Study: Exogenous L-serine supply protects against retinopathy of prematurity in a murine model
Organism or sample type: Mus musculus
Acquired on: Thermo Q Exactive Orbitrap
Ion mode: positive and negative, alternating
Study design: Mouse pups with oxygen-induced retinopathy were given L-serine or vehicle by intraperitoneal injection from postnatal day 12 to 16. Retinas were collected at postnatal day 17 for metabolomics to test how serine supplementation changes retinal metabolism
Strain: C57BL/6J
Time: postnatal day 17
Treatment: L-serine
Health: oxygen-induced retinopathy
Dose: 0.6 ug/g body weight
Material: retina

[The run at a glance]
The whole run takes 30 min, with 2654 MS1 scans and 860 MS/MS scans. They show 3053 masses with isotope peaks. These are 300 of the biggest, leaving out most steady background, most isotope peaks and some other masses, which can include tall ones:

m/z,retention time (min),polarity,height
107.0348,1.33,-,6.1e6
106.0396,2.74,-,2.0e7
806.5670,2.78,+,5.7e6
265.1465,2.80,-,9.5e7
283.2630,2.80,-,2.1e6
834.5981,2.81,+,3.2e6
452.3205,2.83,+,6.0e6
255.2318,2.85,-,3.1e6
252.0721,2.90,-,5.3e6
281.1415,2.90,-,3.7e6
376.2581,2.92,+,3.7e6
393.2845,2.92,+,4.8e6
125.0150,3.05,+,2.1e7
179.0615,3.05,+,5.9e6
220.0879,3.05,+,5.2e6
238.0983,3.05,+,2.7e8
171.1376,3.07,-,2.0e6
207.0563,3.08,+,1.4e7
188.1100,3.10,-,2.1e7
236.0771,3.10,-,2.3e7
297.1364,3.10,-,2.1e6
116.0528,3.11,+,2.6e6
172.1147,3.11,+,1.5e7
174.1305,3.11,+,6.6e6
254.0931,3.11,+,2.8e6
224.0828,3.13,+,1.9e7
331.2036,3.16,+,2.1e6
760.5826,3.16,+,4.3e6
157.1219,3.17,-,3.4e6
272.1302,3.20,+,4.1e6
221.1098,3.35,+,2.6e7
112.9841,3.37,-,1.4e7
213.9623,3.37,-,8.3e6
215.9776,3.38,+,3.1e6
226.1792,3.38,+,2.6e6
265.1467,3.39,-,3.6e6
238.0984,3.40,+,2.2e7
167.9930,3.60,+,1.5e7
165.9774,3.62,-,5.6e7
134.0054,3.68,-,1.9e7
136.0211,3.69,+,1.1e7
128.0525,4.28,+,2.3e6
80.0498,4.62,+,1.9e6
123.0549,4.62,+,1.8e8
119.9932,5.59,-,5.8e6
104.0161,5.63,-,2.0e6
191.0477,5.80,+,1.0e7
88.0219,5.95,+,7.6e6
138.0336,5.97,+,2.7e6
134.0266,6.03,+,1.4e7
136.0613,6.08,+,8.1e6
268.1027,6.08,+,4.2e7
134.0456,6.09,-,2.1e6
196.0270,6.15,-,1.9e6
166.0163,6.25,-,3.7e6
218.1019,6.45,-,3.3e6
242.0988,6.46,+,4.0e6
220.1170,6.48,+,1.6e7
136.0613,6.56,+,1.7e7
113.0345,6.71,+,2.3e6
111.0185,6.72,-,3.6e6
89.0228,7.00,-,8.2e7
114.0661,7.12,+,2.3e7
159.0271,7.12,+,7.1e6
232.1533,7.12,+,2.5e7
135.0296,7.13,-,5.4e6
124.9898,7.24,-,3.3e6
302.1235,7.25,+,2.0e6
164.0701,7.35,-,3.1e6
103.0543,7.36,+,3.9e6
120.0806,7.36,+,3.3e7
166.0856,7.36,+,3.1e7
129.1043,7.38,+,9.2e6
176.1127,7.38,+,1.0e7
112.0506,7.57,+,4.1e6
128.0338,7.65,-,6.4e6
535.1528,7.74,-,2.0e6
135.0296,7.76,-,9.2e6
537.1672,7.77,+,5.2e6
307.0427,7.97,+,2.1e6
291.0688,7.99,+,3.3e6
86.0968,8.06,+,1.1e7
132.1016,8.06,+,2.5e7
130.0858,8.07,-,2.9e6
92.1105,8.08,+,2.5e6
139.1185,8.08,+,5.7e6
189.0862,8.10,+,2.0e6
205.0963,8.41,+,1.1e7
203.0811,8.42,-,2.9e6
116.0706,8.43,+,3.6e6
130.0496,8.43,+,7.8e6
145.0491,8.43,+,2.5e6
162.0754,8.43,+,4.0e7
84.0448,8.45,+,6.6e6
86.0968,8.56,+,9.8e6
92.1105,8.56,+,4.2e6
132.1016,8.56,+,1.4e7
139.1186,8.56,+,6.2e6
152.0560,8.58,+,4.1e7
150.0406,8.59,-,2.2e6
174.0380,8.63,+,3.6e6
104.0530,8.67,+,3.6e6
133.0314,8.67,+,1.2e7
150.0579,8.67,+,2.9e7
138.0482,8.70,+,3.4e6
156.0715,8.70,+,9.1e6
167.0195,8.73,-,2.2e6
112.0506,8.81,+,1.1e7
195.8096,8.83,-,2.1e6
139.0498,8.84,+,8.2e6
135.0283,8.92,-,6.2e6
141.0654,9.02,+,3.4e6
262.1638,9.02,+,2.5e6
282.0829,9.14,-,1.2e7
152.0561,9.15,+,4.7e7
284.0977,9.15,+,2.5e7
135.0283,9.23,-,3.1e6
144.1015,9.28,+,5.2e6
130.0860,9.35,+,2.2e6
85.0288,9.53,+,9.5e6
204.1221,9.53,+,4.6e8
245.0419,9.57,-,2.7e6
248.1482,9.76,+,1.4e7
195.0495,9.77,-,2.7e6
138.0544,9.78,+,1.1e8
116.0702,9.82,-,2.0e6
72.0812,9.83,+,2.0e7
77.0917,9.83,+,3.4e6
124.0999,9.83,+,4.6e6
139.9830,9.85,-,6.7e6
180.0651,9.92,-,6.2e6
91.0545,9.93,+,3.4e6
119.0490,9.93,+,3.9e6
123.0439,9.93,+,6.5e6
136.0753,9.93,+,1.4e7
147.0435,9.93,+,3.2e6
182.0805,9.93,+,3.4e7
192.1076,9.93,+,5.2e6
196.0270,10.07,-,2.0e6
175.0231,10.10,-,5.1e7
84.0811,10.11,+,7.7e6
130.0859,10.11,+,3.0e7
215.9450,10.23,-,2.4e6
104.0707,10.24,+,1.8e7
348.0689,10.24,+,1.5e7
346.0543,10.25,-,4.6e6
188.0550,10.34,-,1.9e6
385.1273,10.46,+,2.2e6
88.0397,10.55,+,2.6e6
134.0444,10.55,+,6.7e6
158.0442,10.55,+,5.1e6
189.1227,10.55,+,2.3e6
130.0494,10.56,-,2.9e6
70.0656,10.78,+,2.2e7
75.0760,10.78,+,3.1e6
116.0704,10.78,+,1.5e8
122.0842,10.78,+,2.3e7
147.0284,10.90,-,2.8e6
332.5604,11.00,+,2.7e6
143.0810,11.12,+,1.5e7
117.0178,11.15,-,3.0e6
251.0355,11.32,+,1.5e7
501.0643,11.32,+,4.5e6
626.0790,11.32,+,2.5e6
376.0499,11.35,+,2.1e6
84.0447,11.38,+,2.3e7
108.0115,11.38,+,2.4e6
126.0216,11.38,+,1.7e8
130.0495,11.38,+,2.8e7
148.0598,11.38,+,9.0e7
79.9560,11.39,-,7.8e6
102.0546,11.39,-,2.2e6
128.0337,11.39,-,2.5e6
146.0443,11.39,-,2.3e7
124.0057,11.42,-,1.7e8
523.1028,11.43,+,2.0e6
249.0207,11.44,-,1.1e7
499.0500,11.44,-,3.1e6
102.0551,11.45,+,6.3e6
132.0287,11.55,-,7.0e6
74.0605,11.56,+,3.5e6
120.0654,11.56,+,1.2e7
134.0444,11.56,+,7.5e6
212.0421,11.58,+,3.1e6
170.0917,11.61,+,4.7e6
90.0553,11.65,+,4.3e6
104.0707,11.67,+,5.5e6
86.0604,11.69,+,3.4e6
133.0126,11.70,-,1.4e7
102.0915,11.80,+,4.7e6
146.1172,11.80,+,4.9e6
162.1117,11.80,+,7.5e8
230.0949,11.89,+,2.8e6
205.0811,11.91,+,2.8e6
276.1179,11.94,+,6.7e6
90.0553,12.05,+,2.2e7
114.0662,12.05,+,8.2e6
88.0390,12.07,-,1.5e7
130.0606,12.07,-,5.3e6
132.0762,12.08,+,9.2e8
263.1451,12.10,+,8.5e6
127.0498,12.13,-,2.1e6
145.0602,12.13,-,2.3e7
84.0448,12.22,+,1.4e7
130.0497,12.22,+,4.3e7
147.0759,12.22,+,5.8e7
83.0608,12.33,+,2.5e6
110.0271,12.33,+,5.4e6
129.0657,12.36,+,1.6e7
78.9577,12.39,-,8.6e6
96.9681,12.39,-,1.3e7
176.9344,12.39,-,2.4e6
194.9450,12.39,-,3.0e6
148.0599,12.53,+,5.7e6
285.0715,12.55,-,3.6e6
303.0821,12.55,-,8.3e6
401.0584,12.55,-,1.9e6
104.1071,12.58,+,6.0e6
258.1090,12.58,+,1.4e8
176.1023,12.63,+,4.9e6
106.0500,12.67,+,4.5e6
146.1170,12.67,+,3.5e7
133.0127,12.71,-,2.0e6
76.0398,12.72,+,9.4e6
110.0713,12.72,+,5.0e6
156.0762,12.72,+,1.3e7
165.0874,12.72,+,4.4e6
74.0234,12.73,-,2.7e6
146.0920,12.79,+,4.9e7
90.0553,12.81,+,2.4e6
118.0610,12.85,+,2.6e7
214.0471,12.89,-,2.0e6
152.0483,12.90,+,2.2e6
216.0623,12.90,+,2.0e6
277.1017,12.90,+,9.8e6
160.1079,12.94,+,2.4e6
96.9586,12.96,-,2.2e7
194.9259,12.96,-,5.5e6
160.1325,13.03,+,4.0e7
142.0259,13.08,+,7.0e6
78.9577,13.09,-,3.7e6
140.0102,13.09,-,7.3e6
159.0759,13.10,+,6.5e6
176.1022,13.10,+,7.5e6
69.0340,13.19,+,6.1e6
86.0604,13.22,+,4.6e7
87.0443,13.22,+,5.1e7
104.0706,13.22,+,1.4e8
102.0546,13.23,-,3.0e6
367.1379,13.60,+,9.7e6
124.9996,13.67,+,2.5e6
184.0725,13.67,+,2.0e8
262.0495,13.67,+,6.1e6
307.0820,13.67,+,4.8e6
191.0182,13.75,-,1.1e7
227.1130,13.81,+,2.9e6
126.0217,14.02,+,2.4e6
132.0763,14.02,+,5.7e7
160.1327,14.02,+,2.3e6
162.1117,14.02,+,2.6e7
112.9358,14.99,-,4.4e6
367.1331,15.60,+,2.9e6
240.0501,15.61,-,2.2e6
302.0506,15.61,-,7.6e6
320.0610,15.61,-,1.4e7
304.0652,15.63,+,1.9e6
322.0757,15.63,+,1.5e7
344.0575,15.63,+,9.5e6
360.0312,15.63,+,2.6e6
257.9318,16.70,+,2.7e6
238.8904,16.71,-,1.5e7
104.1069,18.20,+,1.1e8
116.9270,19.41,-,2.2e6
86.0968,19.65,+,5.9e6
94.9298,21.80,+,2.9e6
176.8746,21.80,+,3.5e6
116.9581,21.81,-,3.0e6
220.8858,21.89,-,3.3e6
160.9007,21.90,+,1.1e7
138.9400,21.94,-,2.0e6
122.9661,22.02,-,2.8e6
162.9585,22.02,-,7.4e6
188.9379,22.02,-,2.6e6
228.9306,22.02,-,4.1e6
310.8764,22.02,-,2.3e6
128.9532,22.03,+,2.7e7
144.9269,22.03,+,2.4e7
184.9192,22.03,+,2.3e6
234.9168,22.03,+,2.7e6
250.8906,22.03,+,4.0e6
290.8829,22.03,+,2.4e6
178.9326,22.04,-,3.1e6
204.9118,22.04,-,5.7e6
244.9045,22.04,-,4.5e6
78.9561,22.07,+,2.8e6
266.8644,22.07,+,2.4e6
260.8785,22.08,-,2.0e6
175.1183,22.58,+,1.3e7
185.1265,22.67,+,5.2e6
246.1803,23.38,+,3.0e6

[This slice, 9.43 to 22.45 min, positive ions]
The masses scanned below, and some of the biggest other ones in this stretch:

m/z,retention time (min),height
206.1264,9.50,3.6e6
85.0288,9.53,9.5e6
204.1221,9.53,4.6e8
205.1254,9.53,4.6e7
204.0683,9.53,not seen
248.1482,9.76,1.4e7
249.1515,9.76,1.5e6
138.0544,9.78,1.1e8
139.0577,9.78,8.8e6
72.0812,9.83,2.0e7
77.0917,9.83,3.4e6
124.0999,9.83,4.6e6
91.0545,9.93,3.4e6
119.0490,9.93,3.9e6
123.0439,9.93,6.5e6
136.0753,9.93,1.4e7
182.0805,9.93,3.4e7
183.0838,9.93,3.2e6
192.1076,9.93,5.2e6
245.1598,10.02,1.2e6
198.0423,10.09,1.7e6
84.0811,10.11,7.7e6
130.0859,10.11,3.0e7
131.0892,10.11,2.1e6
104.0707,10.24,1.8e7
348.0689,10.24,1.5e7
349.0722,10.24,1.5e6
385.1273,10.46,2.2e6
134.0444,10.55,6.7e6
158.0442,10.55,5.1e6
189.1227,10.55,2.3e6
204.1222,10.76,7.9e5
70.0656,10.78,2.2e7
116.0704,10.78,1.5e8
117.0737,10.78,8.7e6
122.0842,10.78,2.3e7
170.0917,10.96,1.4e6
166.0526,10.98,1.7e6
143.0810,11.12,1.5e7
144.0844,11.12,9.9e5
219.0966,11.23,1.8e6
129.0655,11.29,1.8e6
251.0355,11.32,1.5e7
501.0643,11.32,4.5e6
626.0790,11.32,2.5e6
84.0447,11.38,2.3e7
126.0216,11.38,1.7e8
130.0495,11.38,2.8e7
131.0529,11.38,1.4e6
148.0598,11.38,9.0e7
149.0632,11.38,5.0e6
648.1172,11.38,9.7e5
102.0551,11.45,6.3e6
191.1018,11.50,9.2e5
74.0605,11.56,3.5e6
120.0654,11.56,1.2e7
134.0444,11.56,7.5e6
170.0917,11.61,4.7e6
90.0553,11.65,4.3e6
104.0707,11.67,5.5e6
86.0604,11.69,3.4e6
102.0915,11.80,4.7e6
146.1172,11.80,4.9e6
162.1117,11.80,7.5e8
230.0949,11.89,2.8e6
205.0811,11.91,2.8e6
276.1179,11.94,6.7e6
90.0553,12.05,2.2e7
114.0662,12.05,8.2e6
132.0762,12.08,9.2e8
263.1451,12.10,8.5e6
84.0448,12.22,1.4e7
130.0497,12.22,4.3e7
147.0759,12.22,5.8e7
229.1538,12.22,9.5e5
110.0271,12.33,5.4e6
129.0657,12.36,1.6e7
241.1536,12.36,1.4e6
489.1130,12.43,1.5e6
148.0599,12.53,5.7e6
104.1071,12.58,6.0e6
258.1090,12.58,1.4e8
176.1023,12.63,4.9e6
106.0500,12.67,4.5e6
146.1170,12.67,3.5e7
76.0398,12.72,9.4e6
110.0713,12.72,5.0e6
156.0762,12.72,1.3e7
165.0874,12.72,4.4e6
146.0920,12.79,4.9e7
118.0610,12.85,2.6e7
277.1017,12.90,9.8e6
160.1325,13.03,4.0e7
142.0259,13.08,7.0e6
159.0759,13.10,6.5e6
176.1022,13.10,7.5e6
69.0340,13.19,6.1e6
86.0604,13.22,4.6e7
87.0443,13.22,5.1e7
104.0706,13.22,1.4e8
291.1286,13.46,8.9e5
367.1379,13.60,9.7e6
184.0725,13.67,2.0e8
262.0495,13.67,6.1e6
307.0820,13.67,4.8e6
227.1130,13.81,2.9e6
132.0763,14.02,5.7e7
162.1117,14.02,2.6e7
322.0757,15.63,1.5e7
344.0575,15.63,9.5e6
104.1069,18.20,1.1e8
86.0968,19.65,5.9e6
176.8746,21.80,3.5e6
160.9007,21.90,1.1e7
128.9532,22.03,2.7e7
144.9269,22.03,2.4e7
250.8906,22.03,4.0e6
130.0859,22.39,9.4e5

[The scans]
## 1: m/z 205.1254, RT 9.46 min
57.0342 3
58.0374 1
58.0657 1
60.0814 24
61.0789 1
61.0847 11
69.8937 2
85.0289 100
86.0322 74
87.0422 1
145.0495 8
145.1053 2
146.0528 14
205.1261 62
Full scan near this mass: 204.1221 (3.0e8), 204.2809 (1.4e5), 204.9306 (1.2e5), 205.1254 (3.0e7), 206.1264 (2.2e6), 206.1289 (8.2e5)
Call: Composition C9H18NO4+; not identified further. The selected precursor is its M+1 isotope peak. Confidence 0.98.

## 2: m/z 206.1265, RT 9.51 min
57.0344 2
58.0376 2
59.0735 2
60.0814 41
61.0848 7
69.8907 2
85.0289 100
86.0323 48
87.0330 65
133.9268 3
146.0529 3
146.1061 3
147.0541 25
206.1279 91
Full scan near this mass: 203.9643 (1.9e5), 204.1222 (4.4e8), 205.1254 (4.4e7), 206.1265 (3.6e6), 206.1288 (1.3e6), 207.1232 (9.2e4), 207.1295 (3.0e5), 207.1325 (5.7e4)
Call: Mass differences fit C3H9N to 147.0541. Formula: undetermined. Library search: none.

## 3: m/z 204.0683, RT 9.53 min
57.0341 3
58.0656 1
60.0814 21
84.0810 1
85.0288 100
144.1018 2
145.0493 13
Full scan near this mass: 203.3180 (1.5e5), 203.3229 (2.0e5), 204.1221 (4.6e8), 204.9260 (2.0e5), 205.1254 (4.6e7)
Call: Tentative formulas, best first: C8H14NO3S+, score 0.38. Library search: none.

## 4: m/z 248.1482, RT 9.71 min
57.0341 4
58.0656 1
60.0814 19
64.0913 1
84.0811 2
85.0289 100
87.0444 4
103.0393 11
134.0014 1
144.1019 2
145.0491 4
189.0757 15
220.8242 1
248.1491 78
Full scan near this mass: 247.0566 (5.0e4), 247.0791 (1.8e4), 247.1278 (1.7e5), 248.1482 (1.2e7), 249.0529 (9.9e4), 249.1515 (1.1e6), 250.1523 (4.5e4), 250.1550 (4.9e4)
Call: [M+H]+ of CAR 4:0;O, C11H21NO5; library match, given at the level the spectrum supports. Only the carbons, unsaturation and extra oxygens of the chain are known.
Peak formulas, by exact mass:
- 248.1491 precursor
- 189.0757 C8H13O5+
- 144.1019 C7H14NO2+
- 103.0393 C4H7O3+
- 85.0289 C4H5O2+
- 60.0814 C3H10N+

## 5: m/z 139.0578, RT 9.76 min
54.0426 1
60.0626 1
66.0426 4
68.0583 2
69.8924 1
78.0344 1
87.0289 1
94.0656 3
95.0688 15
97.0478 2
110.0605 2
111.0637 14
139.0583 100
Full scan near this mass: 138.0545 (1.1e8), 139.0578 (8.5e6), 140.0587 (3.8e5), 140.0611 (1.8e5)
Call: Composition C7H8NO2+; not identified further. The selected precursor is its M+1 isotope peak.

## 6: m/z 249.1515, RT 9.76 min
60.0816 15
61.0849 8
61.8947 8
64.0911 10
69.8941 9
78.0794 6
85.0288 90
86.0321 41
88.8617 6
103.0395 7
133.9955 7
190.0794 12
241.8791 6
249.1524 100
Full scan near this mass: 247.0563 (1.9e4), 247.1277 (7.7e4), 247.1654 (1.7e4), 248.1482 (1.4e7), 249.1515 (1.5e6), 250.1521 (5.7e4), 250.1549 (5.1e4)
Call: A weak lead: CAR 4:0;O, C11H21NO5, [M+H]+. The selected precursor is its M+1 isotope peak. Confidence 0.66.

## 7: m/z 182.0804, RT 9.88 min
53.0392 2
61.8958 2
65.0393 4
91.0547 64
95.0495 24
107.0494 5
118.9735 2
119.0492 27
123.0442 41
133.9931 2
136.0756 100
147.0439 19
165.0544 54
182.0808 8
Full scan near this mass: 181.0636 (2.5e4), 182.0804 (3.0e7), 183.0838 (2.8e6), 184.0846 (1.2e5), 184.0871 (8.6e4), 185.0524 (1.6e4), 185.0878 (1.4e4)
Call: Putatively Tyrosine (C9H11NO3, [M+H]+): c1cc(CC(N)C(=O)O)ccc1O.
Peak formulas, by exact mass:
- 182.0808 precursor
- 165.0544 C9H9O3+
- 147.0439 C9H7O2+
- 136.0756 C8H10NO+
- 123.0442 C7H7O2+
- 119.0492 C8H7O+
- 107.0494 C7H7O+
- 95.0495 C6H7O+
- 91.0547 C7H7+
- 65.0393 C5H5+
- 53.0392 C4H5+

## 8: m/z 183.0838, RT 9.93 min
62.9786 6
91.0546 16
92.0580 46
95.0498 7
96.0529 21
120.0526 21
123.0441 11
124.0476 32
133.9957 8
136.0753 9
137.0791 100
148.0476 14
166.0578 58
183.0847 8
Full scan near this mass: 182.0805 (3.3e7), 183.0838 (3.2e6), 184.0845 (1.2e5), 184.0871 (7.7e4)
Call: Composition C9H12NO3+; not identified further. The selected precursor is its M+1 isotope peak.

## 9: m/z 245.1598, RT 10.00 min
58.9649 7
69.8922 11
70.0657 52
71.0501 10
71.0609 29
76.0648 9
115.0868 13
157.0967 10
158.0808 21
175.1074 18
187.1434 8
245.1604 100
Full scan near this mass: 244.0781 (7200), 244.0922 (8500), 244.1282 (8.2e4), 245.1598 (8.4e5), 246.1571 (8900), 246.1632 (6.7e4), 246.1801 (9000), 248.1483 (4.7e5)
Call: Ion C10H21N4O3+, likely [M+H]+ of C10H20N4O3; structure open. Confidence 0.94. Class: Carboxylic acids and derivatives.
Peak formulas, by exact mass:
- 245.1604 precursor
- 187.1434 C9H19N2O2+
- 175.1074 C7H15N2O3+
- 158.0808 C7H12NO3+
- 157.0967 C7H13N2O2+
- 115.0868 C5H11N2O+
- 71.0609 C3H7N2+
- 71.0501 C4H7O+
- 70.0657 C4H8N+
Possible structures for C10H20N4O3 [M+H]+ (probability):
- CN=C(NC)NCCCC(NC(C)=O)C(=O)O (in silico) 22%
- something else 78%

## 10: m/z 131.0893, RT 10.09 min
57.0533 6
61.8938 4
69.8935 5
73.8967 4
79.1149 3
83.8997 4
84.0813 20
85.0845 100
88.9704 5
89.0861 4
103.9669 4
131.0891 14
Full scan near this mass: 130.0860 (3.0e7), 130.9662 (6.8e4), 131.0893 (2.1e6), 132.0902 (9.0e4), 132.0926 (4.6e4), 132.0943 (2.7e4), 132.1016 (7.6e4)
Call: Mass differences fit CH2O2 to 85.0845. Formula: undetermined. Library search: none.

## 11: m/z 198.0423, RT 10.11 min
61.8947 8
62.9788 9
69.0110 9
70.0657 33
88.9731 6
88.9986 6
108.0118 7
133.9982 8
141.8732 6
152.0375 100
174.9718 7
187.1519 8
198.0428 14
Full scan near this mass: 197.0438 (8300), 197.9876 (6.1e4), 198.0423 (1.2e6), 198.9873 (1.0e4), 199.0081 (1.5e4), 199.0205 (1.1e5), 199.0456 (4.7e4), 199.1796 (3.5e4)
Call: Ion C5H12NO5S+, likely [M+H]+ of C5H11NO5S; structure open. This spectrum alone may not be enough to confirm it. Confidence 0.70.
Peak formulas, by exact mass:
- 198.0428 precursor
- 152.0375 C4H10NO3S+
- 108.0118 C2H6NO2S+
- 70.0657 C4H8N+
Possible structures for C5H11NO5S [M+H]+ (probability):
- Tauropine, CC(NCCS(=O)(=O)O)C(=O)O 35%
- something else 65%

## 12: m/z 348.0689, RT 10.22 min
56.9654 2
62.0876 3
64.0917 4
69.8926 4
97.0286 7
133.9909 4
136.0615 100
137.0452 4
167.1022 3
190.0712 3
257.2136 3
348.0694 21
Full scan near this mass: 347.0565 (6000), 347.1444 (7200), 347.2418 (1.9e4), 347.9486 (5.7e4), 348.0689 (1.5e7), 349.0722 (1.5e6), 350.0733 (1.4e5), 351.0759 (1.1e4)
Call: [M+H]+ of C10H14N5O7P, probably adenosine 5'-monophosphate, Nc1ncnc2c1ncn2C1OC(COP(=O)(O)O)C(O)C1O. Confidence 0.73. Class: Purine nucleotides.
Peak formulas, by exact mass:
- 348.0694 precursor
- 136.0615 C5H6N5+ protonated adenine
- 97.0286 C5H5O2+
Possible structures for C10H14N5O7P [M+H]+ (probability):
- adenosine 5'-monophosphate, Nc1ncnc2c1ncn2C1OC(COP(=O)(O)O)C(O)C1O 73%
- 2'-Adenylic acid, Nc1ncnc2c1ncn2C1OC(CO)C(O)C1OP(=O)(O)O 5%
- something else 22%

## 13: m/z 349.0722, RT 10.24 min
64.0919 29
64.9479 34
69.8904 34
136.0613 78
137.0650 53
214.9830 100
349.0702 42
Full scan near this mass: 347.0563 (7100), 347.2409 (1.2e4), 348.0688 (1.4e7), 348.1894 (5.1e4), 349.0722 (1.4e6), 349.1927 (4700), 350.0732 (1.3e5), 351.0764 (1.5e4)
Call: Tentatively adenosine 5'-monophosphate, Nc1ncnc2c1ncn2C1OC(COP(=O)(O)O)C(O)C1O (C10H14N5O7P, [M+H]+). The selected precursor is its M+1 isotope peak. Confidence 0.70.

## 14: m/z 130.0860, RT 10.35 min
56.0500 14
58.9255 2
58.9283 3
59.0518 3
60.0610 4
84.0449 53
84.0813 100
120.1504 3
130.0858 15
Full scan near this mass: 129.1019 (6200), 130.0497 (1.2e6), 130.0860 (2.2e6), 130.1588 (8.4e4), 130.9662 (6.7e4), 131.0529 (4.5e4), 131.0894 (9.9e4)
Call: Tentatively Pipecolic acid, O=C(O)C1CCCCN1 (C6H11NO2, [M+H]+). Confidence 0.69.
Peak formulas, by exact mass:
- 130.0858 precursor
- 84.0813 C5H10N+
- 84.0449 C4H6NO+
- 56.0500 C3H6N+
Possible structures for C6H11NO2 [M+H]+ (probability):
- Pipecolic acid, O=C(O)C1CCCCN1 69%
- something else 31%

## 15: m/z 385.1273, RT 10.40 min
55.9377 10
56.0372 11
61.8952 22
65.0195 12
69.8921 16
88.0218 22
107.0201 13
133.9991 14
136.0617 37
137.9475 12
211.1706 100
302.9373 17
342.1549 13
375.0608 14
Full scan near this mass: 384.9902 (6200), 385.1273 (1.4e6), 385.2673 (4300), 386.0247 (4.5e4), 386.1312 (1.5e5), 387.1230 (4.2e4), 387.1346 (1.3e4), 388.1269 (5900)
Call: Tentative composition C14H21N6O5S+. Much of the strong signal is not assigned to this ion.

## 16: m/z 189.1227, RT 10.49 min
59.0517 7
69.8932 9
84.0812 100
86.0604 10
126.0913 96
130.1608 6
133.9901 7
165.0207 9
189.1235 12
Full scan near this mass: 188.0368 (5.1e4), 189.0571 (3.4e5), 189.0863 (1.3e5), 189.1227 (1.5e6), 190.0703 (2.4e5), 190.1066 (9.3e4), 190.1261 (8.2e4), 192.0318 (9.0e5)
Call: Composition C8H17N2O3+; not identified further. Confidence 1.00.
Peak formulas, by exact mass:
- 189.1235 precursor
- 126.0913 C7H12NO+
- 86.0604 C4H8NO+
- 84.0812 C5H10N+
Possible structures for C8H16N2O3 [M+H]+ (probability):
- N-alpha-acetyllysine, CC(=O)NC(CCCCN)C(=O)O 12%
- something else 88%

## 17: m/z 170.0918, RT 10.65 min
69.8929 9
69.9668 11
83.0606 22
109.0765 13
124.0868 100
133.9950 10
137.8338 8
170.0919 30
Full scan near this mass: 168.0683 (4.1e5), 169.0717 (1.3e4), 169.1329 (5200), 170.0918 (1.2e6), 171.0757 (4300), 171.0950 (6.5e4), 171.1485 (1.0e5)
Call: [M+H]+ of C7H11N3O2, probably 1-Methyl-L-histidine, Cn1cnc(CC(N)C(=O)O)c1. Confidence 0.83. Class: Carboxylic acids and derivatives.
Peak formulas, by exact mass:
- 170.0919 precursor
- 124.0868 C6H10N3+
- 109.0765 C6H9N2+
- 83.0606 C4H7N2+ (*c1cn(C)cn1)
Possible structures for C7H11N3O2 [M+H]+ (probability):
- 1-Methyl-L-histidine, Cn1cnc(CC(N)C(=O)O)c1 83%
- something else 17%

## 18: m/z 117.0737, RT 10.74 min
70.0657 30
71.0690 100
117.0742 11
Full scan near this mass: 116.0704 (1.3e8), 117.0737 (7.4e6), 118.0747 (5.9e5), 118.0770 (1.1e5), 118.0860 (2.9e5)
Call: Tentative composition C5H10NO2+. The selected precursor is its M+1 isotope peak.

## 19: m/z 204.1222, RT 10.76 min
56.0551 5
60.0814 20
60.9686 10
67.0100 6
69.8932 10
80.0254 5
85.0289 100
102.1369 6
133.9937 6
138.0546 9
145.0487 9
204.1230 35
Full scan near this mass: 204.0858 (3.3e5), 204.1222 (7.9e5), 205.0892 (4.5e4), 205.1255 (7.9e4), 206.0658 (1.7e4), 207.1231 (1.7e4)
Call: Composition C9H18NO4+; not identified further. Confidence 1.00. Class: Carboxylic acids and derivatives.
Peak formulas, by exact mass:
- 204.1230 precursor
- 145.0487 C6H9O4+
- 138.0546 C7H8NO2+
- 85.0289 C4H5O2+
- 60.0814 C3H10N+

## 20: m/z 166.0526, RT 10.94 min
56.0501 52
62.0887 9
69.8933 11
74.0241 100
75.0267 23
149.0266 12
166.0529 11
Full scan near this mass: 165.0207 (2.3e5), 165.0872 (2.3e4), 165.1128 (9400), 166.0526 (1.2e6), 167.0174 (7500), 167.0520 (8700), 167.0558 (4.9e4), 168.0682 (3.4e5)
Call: [M+H]+ of C5H11NO3S, probably Methionine sulfoxide, C[S+]([O-])CCC(N)C(=O)O. Confidence 0.71. Class: Carboxylic acids and derivatives.
Peak formulas, by exact mass:
- 166.0529 precursor
- 149.0266 C5H9O3S+
- 74.0241 C2H4NO2+
- 56.0501 C3H6N+
Possible structures for C5H11NO3S [M+H]+ (probability):
- Methionine sulfoxide, C[S+]([O-])CCC(N)C(=O)O 71%
- something else 29%

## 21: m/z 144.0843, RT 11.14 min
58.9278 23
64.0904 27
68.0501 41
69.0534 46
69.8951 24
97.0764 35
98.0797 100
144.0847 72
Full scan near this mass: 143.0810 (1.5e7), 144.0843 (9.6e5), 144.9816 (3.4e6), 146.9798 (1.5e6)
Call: Mass differences fit CH2O2 to 98.0797, C2H5NO2 to 69.0534. Formula: undetermined. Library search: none.

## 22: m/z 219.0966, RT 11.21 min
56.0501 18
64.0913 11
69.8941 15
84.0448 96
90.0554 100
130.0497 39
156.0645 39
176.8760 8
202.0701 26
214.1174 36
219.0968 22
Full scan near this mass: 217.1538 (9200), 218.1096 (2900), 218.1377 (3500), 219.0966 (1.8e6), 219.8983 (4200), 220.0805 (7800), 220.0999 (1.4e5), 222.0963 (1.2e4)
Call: Tentatively CC(NC(=O)CCC(N)C(=O)O)C(=O)O (C8H14N2O5, [M+H]+). Confidence 0.65. Class: Carboxylic acids and derivatives.
Peak formulas, by exact mass:
- 219.0968 precursor
- 202.0701 C8H12NO5+
- 130.0497 C5H8NO3+
- 90.0554 C3H8NO2+
- 84.0448 C4H6NO+
- 56.0501 C3H6N+
Possible structures for C8H14N2O5 [M+H]+ (probability):
- CC(NC(=O)CCC(N)C(=O)O)C(=O)O 65%
- something else 35%

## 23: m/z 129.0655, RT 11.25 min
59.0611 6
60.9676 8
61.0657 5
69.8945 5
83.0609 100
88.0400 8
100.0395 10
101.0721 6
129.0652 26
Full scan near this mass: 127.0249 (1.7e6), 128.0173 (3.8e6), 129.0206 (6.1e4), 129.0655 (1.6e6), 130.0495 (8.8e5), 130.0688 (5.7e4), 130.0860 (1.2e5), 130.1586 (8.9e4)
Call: Ion C5H9N2O2+, likely [M+H]+ of C5H8N2O2; structure open. Confidence 0.85.
Peak formulas, by exact mass:
- 129.0652 precursor
- 100.0395 C4H6NO2+
- 88.0400 C3H6NO2+
- 83.0609 C4H7N2+
- 61.0657 C3H9O+
- 59.0611 C2H7N2+
Possible structures for C5H8N2O2 [M+H]+ (probability):
- 1,2,5,6-tetrahydropyrimidine-6-carboxylic acid, O=C(O)C1CC=NCN1 10%
- 1,2,3,6-tetrahydropyrazine-2-carboxylic acid, O=C(O)C1CN=CCN1 8%
- something else 82%

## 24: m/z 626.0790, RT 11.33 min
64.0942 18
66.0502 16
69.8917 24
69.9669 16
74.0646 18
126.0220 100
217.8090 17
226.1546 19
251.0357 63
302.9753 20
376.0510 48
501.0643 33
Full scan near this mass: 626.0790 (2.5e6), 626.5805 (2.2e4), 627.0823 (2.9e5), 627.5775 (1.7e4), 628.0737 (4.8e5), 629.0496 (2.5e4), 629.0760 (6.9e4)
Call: Tentative formulas, best first: C17H28N3O18S2+, score 0.25. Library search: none.

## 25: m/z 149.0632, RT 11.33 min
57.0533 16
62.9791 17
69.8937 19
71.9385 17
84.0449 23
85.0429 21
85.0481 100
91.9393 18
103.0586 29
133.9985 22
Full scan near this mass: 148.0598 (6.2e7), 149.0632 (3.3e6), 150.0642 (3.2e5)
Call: Composition C5H10NO4+; not identified further. The selected precursor is its M+1 isotope peak.

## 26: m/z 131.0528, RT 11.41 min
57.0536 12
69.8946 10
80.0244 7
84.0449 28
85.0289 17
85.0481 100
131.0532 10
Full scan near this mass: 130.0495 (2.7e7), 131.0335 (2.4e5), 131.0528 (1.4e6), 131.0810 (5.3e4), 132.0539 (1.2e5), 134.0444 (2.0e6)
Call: Composition C5H8NO3+; not identified further. The selected precursor is its M+1 isotope peak.

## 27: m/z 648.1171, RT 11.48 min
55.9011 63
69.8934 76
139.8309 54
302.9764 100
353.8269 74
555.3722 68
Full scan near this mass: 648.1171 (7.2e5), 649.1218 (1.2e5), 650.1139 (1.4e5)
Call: Likely inorganic or metal-containing ion. Confidence 0.65.

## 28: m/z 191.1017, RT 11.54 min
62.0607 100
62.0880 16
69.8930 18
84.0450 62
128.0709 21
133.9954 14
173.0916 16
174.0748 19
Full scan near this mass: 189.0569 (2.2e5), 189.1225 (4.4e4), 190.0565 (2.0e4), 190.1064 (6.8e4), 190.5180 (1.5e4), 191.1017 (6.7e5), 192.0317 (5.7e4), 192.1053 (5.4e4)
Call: Tentatively n5-(2-hydroxyethyl)-l-glutamine, NC(CCC(=O)NCCO)C(=O)O (C7H14N2O4, [M+H]+). Confidence 0.62. Class: Carboxylic acids and derivatives.
Peak formulas, by exact mass:
- 173.0916 C7H13N2O3+
- 128.0709 C6H10NO2+
- 84.0450 C4H6NO+
- 62.0607 C2H8NO+
Possible structures for C7H14N2O4 [M+H]+ (probability):
- n5-(2-hydroxyethyl)-l-glutamine, NC(CCC(=O)NCCO)C(=O)O 62%
- 2-amino-5-(2-aminoethoxy)-5-oxopentanoic acid, NCCOC(=O)CCC(N)C(=O)O 12%
- something else 26%

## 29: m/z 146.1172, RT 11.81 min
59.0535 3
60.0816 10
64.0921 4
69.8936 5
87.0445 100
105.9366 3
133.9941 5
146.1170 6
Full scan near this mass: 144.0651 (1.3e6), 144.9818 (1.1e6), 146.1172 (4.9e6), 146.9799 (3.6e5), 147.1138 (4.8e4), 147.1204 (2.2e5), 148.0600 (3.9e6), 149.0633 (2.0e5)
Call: Composition C7H16NO2+; not identified further. Confidence 1.00.
Peak formulas, by exact mass:
- 146.1170 precursor
- 87.0445 C4H7O2+
- 60.0816 C3H10N+
Possible structures for C7H16NO2 [M]+ (probability):
- Deoxycarnitine, C[N+](C)(C)CCCC(=O)O 40%
- Acetylcholine, CC(=O)OCC[N+](C)(C)C 32%
- something else 28%

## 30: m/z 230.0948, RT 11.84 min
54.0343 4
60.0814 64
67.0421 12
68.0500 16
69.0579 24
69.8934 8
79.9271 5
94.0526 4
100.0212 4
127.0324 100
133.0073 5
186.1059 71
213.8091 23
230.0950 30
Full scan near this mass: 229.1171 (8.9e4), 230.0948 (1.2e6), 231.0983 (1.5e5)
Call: [M]+ of Ergothioneine (C9H16N3O2S); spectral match. C[N+](C)(C)C(Cc1c[nH]c(=S)[nH]1)C(=O)O.
Peak formulas, by exact mass:
- 230.0950 precursor
- 186.1059 C8H16N3S+
- 127.0324 C5H7N2S+
- 100.0212 C4H6NS+
- 68.0500 C4H6N+
- 60.0814 C3H10N+ protonated trimethylamine

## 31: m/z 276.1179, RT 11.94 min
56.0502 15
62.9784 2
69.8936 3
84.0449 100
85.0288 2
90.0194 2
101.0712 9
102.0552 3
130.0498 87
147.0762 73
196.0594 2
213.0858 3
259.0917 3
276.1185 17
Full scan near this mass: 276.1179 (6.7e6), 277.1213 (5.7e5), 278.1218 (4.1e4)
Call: Composition C10H18N3O6+; not identified further. Confidence 1.00.
Peak formulas, by exact mass:
- 276.1185 precursor
- 147.0762 C5H11N2O3+
- 130.0498 C5H8NO3+
- 101.0712 C4H9N2O+
- 84.0449 C4H6NO+
- 56.0502 C3H6N+

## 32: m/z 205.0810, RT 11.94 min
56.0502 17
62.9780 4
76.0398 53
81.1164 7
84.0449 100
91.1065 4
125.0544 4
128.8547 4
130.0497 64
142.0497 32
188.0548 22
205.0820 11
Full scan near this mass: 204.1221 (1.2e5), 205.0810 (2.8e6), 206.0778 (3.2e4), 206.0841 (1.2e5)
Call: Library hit: Glutamylglycine; C7H12N2O5; [M+H]+; NC(CCC(=O)NCC(=O)O)C(=O)O.
Peak formulas, by exact mass:
- 205.0820 precursor
- 188.0548 C7H10NO5+
- 142.0497 C6H8NO3+
- 130.0497 C5H8NO3+
- 84.0449 C4H6NO+
- 76.0398 C2H6NO2+
- 56.0502 C3H6N+

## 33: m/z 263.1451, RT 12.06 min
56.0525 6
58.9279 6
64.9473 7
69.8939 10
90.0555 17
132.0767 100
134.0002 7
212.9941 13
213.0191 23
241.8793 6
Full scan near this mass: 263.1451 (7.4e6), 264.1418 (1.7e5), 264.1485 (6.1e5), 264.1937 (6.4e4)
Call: Composition C8H19N6O4+; not identified further. Confidence 0.91.
Peak formulas, by exact mass:
- 132.0767 C4H10N3O2+
- 90.0555 C3H8NO2+

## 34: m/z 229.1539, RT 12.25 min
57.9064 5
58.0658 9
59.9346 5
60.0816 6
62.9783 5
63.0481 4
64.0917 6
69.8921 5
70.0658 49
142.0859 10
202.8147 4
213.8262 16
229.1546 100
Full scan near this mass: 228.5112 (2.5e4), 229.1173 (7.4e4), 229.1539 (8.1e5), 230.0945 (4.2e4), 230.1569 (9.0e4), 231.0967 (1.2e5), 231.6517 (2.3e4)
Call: Tentative composition C11H21N2O3+. Confidence 0.56.
Peak formulas, by exact mass:
- 229.1546 precursor
- 142.0859 C7H12NO2+
- 70.0658 C4H8N+
- 60.0816 C3H10N+
- 58.0658 C3H8N+

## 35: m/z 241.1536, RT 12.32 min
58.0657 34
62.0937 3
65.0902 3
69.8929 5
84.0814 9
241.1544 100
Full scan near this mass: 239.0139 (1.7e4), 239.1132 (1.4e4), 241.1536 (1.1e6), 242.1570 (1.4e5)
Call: Composition C12H21N2O3+; not identified further. Confidence 0.92.
Peak formulas, by exact mass:
- 241.1544 precursor
- 84.0814 C5H10N+
- 58.0657 C3H8N+

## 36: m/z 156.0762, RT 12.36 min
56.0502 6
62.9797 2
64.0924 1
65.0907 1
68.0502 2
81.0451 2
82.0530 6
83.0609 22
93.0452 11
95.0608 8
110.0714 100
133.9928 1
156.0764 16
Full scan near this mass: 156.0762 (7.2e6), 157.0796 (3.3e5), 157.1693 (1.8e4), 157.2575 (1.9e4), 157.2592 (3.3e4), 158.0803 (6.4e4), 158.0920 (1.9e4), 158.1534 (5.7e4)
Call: Neutral formula C6H9N3O2 ([M+H]+); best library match histidine, SMILES NC(Cc1cnc[nH]1)C(=O)O.
Peak formulas, by exact mass:
- 156.0764 precursor
- 110.0714 C5H8N3+ histidine immonium
- 95.0608 C5H7N2+
- 93.0452 C5H5N2+
- 83.0609 C4H7N2+ (*Cc1cnc[nH]1)
- 81.0451 C4H5N2+ (*Cc1cnc[nH]1)
- 68.0502 C4H6N+
- 56.0502 C3H6N+

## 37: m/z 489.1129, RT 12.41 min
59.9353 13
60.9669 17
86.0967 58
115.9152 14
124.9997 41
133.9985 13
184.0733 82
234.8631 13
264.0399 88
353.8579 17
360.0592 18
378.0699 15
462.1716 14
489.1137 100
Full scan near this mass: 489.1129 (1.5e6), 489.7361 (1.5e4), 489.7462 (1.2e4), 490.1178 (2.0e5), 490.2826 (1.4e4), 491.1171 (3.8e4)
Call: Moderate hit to Citicoline, C[N+](C)(C)CCOP(=O)([O-])OP(=O)(O)OCC1OC(n2ccc(N)nc2=O)C(O)C1O; C14H26N4O11P2 as [M+H]+. The formula is firmer than the structure.
Peak formulas, by exact mass:
- 489.1137 precursor
- 360.0592 C12H15N3O8P+
- 184.0733 C5H15NO4P+
- 124.9997 C2H6O4P+
- 86.0967 C5H12N+

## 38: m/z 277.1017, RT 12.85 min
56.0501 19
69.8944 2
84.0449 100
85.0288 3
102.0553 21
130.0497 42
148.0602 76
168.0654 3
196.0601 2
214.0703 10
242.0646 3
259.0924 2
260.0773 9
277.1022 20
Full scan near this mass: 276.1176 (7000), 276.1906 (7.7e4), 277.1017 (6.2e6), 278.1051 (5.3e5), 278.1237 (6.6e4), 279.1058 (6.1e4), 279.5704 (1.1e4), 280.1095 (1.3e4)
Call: .gamma.-Glutamyl-L-glutamic Acid, C10H16N2O7, [M+H]+, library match (level 2). SMILES NC(CCC(=O)NC(CCC(=O)O)C(=O)O)C(=O)O.
Peak formulas, by exact mass:
- 277.1022 precursor
- 260.0773 C10H14NO7+
- 259.0924 C10H15N2O6+
- 214.0703 C9H12NO5+
- 196.0601 C9H10NO4+
- 168.0654 C8H10NO3+
- 148.0602 C5H10NO4+ (*NC(CCC(=O)O)C(=O)O)
- 130.0497 C5H8NO3+ (*C(=O)CCC(N)C(=O)O)
- 102.0553 C4H8NO2+ (*CCC(N)C(=O)O)
- 85.0288 C4H5O2+
- 84.0449 C4H6NO+
- 56.0501 C3H6N+

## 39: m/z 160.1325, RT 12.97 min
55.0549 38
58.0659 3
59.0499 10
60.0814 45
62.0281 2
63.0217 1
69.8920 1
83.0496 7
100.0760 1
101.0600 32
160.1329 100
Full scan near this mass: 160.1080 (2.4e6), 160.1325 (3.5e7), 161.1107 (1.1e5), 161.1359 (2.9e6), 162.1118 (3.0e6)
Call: Composition C8H18NO2+; not identified further. Confidence 1.00.
Peak formulas, by exact mass:
- 160.1329 precursor
- 101.0600 C5H9O2+
- 83.0496 C5H7O+
- 60.0814 C3H10N+
- 59.0499 C3H7O+
- 58.0659 C3H8N+
- 55.0549 C4H7+

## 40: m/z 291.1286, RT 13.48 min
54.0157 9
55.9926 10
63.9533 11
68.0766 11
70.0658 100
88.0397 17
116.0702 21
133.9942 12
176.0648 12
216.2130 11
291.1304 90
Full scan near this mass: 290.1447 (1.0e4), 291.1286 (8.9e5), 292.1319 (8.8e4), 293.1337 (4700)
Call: Formula: undetermined. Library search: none.

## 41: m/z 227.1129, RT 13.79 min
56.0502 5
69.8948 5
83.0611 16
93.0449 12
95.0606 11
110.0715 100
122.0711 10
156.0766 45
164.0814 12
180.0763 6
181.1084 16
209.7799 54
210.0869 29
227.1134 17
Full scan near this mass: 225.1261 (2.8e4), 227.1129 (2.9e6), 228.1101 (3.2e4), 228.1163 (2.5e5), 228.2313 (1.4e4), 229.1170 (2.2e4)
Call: [M+H]+ of C9H14N4O3, probably Carnosine, NCCC(=O)NC(Cc1cnc[nH]1)C(=O)O. Confidence 0.83.
Peak formulas, by exact mass:
- 227.1134 precursor
- 210.0869 C9H12N3O3+
- 181.1084 C8H13N4O+
- 180.0763 C8H10N3O2+
- 164.0814 C8H10N3O+
- 156.0766 C6H10N3O2+ (*NC(Cc1cnc[nH]1)C(=O)O)
- 122.0711 C6H8N3+
- 110.0715 C5H8N3+ histidine immonium
- 95.0606 C5H7N2+
- 93.0449 C5H5N2+
- 83.0611 C4H7N2+ (*Cc1cnc[nH]1)
- 56.0502 C3H6N+
Possible structures for C9H14N4O3 [M+H]+ (probability):
- Carnosine, NCCC(=O)NC(Cc1cnc[nH]1)C(=O)O 83%
- something else 17%

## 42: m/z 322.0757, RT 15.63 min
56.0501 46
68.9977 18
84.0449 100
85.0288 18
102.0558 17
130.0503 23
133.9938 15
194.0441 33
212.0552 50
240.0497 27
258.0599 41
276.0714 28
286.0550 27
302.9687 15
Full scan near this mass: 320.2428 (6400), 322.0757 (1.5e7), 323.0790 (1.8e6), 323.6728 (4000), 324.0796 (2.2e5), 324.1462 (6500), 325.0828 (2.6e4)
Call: Ion C11H16NO10+, likely [M+H]+ of C11H15NO10; structure open. Confidence 0.96.
Peak formulas, by exact mass:
- 286.0550 C11H12NO8+
- 276.0714 C10H14NO8+
- 258.0599 C10H12NO7+
- 240.0497 C10H10NO6+
- 212.0552 C9H10NO5+
- 194.0441 C9H8NO4+
- 130.0503 C5H8NO3+
- 102.0558 C4H8NO2+
- 85.0288 C4H5O2+
- 84.0449 C4H6NO+
- 68.9977 C3HO2+
- 56.0501 C3H6N+
Possible structures for C11H15NO10 [M+H]+ (probability):
- O=C(O)CCC(NC(=O)CC(O)(CC(=O)O)C(=O)O)C(=O)O 37%
- O=C(O)CCC(NC(=O)C(O)(CC(=O)O)CC(=O)O)C(=O)O 11%
- NC(CCC(=O)O)C(=O)OC(CC(=O)O)(CC(=O)O)C(=O)O 6%
- something else 46%

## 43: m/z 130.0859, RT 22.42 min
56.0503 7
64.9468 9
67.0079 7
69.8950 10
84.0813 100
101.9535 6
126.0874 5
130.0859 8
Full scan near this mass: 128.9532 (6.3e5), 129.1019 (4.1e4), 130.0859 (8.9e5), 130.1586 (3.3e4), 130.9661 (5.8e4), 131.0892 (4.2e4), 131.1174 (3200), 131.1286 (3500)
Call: Ion C6H12NO2+, likely [M+H]+ of C6H11NO2; structure open. Confidence 0.95. Class: Carboxylic acids and derivatives.
Peak formulas, by exact mass:
- 130.0859 precursor
- 84.0813 C5H10N+
- 56.0503 C3H6N+
Possible structures for C6H11NO2 [M+H]+ (probability):
- Pipecolic acid, O=C(O)C1CCCCN1 21%
- something else 79%

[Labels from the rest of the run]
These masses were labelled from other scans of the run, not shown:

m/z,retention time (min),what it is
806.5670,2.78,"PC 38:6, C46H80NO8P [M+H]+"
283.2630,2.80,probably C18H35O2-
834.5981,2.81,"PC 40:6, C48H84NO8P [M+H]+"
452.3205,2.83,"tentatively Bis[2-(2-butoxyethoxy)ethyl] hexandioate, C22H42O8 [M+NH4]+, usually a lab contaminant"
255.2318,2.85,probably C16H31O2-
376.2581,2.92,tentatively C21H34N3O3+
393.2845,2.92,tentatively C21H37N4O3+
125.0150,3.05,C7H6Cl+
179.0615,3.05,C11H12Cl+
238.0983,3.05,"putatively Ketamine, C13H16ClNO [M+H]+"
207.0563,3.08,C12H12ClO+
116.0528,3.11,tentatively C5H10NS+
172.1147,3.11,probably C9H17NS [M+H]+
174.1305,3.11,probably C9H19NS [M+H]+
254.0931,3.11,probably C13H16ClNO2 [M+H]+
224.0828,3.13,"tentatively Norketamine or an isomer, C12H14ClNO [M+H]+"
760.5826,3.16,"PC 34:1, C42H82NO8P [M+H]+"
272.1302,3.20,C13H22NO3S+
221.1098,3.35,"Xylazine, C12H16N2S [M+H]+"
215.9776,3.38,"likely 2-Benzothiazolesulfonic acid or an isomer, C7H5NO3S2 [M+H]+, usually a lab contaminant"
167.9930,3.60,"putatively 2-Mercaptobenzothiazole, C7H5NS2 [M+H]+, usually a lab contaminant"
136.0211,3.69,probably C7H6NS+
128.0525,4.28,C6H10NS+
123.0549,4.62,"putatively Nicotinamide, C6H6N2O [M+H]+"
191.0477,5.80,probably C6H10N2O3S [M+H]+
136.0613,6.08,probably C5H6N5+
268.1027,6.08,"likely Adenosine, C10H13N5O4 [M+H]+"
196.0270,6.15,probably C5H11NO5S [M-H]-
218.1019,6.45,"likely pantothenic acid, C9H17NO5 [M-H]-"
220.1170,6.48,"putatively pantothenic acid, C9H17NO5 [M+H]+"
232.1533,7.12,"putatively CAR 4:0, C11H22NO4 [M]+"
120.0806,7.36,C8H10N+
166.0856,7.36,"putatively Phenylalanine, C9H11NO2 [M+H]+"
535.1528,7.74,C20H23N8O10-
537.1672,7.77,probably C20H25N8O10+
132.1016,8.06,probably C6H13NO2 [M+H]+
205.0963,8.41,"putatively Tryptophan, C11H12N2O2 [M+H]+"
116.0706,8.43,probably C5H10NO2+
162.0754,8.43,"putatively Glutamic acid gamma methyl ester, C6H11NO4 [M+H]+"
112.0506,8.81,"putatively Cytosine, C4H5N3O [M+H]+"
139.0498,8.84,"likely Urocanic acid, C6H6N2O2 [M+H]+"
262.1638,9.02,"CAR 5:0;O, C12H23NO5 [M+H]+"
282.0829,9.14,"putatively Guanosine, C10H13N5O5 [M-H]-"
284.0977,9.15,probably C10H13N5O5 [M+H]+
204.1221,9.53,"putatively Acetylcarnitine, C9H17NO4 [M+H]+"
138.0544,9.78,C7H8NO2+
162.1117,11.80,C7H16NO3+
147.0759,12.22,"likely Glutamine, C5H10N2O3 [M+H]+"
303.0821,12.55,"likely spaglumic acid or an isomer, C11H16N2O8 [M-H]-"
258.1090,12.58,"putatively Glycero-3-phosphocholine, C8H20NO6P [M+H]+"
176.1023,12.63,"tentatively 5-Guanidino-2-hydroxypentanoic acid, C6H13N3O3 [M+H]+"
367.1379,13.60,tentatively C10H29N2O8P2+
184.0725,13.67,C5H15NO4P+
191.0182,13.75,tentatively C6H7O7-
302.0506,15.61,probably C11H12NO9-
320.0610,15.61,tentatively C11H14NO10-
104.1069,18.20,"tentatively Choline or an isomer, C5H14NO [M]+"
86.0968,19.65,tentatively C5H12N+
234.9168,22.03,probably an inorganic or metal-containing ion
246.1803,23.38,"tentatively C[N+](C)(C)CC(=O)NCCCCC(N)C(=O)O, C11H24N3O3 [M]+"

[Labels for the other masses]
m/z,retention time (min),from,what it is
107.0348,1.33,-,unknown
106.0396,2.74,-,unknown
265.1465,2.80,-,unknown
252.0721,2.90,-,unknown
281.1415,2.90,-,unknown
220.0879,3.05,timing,probably [M+H-H2O]+ of the molecule that gives 238.0983 (putatively Ketamine)
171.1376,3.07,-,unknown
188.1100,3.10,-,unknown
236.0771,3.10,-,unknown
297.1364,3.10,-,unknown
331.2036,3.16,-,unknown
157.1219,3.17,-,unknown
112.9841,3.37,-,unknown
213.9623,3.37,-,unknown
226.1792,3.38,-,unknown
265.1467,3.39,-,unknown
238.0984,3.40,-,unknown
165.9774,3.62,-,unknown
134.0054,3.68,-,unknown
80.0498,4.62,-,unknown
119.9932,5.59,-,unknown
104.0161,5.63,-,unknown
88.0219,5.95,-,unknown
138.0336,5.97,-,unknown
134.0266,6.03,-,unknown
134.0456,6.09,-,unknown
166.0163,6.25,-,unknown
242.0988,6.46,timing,probably [M+Na]+ of the molecule that gives 220.1170 (putatively pantothenic acid)
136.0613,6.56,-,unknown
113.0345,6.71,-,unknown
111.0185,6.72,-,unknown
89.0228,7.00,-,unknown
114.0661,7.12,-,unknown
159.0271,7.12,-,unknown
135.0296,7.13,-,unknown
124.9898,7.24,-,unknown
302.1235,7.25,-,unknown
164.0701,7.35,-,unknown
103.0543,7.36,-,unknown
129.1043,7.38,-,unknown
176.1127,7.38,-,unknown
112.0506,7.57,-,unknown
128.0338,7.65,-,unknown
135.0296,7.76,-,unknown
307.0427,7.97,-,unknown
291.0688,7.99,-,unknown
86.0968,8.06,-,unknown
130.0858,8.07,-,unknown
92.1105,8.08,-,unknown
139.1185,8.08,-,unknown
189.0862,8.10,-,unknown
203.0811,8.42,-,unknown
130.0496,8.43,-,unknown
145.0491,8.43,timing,probably [M+H-NH3]+ of the molecule that gives 162.0754 (putatively Glutamic acid gamma methyl ester)
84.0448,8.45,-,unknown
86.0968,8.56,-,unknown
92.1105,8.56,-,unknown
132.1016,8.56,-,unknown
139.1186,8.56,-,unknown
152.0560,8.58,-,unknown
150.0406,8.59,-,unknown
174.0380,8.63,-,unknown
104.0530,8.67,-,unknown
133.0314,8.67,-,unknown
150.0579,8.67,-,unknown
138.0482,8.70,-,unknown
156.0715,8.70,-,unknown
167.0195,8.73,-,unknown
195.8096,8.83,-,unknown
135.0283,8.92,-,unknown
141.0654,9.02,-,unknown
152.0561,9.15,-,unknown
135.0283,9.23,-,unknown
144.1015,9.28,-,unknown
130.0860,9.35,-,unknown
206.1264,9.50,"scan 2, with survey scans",probably an isotope peak of 204.1221
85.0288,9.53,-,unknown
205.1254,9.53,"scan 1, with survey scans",probably an isotope peak of 204.1221
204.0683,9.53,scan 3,unknown
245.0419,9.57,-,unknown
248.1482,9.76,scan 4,"putatively CAR 4:0;O, C11H21NO5 [M+H]+"
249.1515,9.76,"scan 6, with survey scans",probably an isotope peak of 248.1482
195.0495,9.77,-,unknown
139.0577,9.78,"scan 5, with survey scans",probably an isotope peak of 138.0544
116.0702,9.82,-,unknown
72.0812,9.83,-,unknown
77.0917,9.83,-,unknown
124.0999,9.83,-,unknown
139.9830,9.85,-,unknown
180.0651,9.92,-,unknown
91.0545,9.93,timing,probably an in-source fragment of the molecule that gives 182.0805 (putatively Tyrosine)
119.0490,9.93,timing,probably an in-source fragment of the molecule that gives 182.0805 (putatively Tyrosine)
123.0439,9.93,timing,probably an in-source fragment of the molecule that gives 182.0805 (putatively Tyrosine)
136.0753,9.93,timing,probably an in-source fragment of the molecule that gives 182.0805 (putatively Tyrosine)
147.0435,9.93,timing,probably an in-source fragment of the molecule that gives 182.0805 (putatively Tyrosine)
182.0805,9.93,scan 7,"putatively Tyrosine, C9H11NO3 [M+H]+"
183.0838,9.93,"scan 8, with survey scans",probably an isotope peak of 182.0805
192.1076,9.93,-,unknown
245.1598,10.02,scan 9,probably C10H20N4O3 [M+H]+
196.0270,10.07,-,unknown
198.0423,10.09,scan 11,probably C5H11NO5S [M+H]+
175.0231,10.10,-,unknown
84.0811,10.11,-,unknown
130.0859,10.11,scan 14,"tentatively Pipecolic acid, C6H11NO2 [M+H]+"
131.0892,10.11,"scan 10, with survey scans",probably an isotope peak of 130.0859
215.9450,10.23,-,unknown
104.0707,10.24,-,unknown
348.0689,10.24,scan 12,"likely adenosine 5'-monophosphate, C10H14N5O7P [M+H]+"
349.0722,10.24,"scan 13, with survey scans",probably an isotope peak of 348.0689
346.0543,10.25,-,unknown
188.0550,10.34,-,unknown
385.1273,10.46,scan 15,tentatively C14H21N6O5S+ (the spectrum may be mixed)
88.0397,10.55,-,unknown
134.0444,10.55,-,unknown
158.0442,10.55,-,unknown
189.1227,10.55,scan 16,C8H17N2O3+
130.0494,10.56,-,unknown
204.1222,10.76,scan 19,C9H18NO4+
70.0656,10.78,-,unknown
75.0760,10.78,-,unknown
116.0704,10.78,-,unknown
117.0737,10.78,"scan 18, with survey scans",probably an isotope peak of 116.0704
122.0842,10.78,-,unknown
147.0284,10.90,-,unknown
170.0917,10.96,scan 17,"likely 1-Methyl-L-histidine, C7H11N3O2 [M+H]+"
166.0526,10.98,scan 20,"likely Methionine sulfoxide, C5H11NO3S [M+H]+"
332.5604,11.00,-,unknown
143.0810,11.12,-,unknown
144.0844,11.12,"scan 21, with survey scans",probably an isotope peak of 143.0810
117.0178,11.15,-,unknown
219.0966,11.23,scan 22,"tentatively CC(NC(=O)CCC(N)C(=O)O)C(=O)O, C8H14N2O5 [M+H]+"
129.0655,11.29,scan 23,probably C5H8N2O2 [M+H]+
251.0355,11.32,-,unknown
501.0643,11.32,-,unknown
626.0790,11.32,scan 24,unknown
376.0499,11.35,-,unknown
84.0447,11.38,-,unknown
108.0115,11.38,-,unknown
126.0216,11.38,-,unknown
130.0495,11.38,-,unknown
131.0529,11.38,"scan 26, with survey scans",probably an isotope peak of 130.0495
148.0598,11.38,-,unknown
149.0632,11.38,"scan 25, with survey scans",probably an isotope peak of 148.0598
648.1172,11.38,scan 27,probably an inorganic or metal-containing ion
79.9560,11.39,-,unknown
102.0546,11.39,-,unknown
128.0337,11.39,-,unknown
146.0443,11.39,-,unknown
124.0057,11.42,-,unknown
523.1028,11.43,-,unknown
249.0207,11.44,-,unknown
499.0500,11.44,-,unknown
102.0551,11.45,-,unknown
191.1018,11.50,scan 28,"tentatively n5-(2-hydroxyethyl)-l-glutamine, C7H14N2O4 [M+H]+"
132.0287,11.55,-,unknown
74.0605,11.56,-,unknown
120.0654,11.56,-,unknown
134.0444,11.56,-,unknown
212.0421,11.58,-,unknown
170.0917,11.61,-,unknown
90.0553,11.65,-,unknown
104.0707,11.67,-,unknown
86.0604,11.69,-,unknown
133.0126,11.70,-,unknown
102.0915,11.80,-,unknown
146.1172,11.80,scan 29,C7H16NO2+
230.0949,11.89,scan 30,"putatively Ergothioneine, C9H16N3O2S [M]+"
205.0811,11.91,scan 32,"putatively Glutamylglycine, C7H12N2O5 [M+H]+"
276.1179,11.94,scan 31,C10H18N3O6+
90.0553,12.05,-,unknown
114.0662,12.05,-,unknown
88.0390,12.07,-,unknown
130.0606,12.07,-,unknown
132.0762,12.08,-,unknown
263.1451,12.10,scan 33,C8H19N6O4+
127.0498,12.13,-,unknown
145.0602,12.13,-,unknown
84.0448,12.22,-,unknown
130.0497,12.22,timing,probably [M+H-NH3]+ of the molecule that gives 147.0759 (likely Glutamine)
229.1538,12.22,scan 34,tentatively C11H21N2O3+
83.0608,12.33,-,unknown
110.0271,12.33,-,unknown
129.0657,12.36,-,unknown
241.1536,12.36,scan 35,C12H21N2O3+
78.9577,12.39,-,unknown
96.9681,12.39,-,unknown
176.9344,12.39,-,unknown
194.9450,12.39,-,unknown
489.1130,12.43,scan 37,"tentatively Citicoline or an isomer, C14H26N4O11P2 [M+H]+"
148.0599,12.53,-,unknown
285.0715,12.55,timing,probably [M-H-H2O]- of the molecule that gives 303.0821 (likely spaglumic acid or an isomer)
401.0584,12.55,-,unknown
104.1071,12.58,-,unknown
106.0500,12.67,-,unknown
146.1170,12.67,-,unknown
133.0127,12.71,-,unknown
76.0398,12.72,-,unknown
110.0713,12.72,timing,probably an in-source fragment of the molecule that gives 156.0762 (putatively histidine)
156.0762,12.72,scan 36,"putatively histidine, C6H9N3O2 [M+H]+"
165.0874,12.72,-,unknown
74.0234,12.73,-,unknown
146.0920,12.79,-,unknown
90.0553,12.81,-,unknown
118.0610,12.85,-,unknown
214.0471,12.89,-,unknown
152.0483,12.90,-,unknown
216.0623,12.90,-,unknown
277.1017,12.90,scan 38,"putatively .gamma.-Glutamyl-L-glutamic Acid, C10H16N2O7 [M+H]+"
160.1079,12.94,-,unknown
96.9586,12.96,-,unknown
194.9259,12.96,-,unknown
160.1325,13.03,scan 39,C8H18NO2+
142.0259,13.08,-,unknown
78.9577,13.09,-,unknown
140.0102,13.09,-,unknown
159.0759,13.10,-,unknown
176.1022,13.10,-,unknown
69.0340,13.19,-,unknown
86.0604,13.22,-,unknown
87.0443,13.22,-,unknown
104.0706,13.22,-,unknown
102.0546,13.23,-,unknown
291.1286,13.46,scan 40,unknown
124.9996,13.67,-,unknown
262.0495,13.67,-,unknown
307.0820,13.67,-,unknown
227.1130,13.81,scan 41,"likely Carnosine, C9H14N4O3 [M+H]+"
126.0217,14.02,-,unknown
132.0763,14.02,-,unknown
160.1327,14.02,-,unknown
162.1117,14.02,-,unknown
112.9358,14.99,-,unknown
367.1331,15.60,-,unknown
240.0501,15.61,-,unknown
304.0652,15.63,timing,probably [M+H-H2O]+ of the molecule that gives 322.0757 (C11H15NO10)
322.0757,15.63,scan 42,probably C11H15NO10 [M+H]+
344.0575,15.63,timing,probably [M+Na]+ of the molecule that gives 322.0757 (C11H15NO10)
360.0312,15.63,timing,probably [M+K]+ of the molecule that gives 322.0757 (C11H15NO10)
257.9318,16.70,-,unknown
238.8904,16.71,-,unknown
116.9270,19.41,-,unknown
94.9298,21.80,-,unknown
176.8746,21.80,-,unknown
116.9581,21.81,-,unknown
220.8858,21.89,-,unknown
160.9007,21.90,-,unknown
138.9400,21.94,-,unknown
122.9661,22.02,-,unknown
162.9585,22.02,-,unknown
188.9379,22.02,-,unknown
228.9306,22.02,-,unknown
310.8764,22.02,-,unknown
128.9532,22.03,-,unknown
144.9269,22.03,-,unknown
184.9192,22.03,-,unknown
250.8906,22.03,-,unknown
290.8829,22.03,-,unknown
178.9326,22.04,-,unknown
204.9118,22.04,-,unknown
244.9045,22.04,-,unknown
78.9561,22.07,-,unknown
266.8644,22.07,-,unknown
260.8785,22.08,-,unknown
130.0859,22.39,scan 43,probably C6H11NO2 [M+H]+
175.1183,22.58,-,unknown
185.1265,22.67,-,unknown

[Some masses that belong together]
- At 3.05 min, 2 masses probably come from one molecule, putatively Ketamine (C13H16ClNO): 238.0983 [M+H]+ and 220.0879 [M+H-H2O]+.
- At 6.48 min, 2 masses probably come from one molecule, putatively pantothenic acid (C9H17NO5): 220.1170 [M+H]+ and 242.0988 [M+Na]+.
- At 8.43 min, 2 masses probably come from one molecule, putatively Glutamic acid gamma methyl ester (C6H11NO4): 162.0754 [M+H]+ and 145.0491 [M+H-NH3]+.
- At 9.93 min, 6 masses probably come from one molecule, putatively Tyrosine (C9H11NO3): 182.0805 [M+H]+, 91.0545 fragment, 119.0490 fragment, 123.0439 fragment, 136.0753 fragment and 147.0435 fragment.
- At 12.22 min, 2 masses probably come from one molecule, likely Glutamine (C5H10N2O3): 147.0759 [M+H]+ and 130.0497 [M+H-NH3]+.
- At 12.55 min, 2 masses probably come from one molecule, likely spaglumic acid or an isomer (C11H16N2O8): 303.0821 [M-H]- and 285.0715 [M-H-H2O]-.
- At 12.72 min, 2 masses probably come from one molecule, putatively histidine (C6H9N3O2): 156.0762 [M+H]+ and 110.0713 fragment.
- At 15.63 min, 4 masses probably come from one molecule, C11H15NO10: 322.0757 [M+H]+, 344.0575 [M+Na]+, 360.0312 [M+K]+ and 304.0652 [M+H-H2O]+.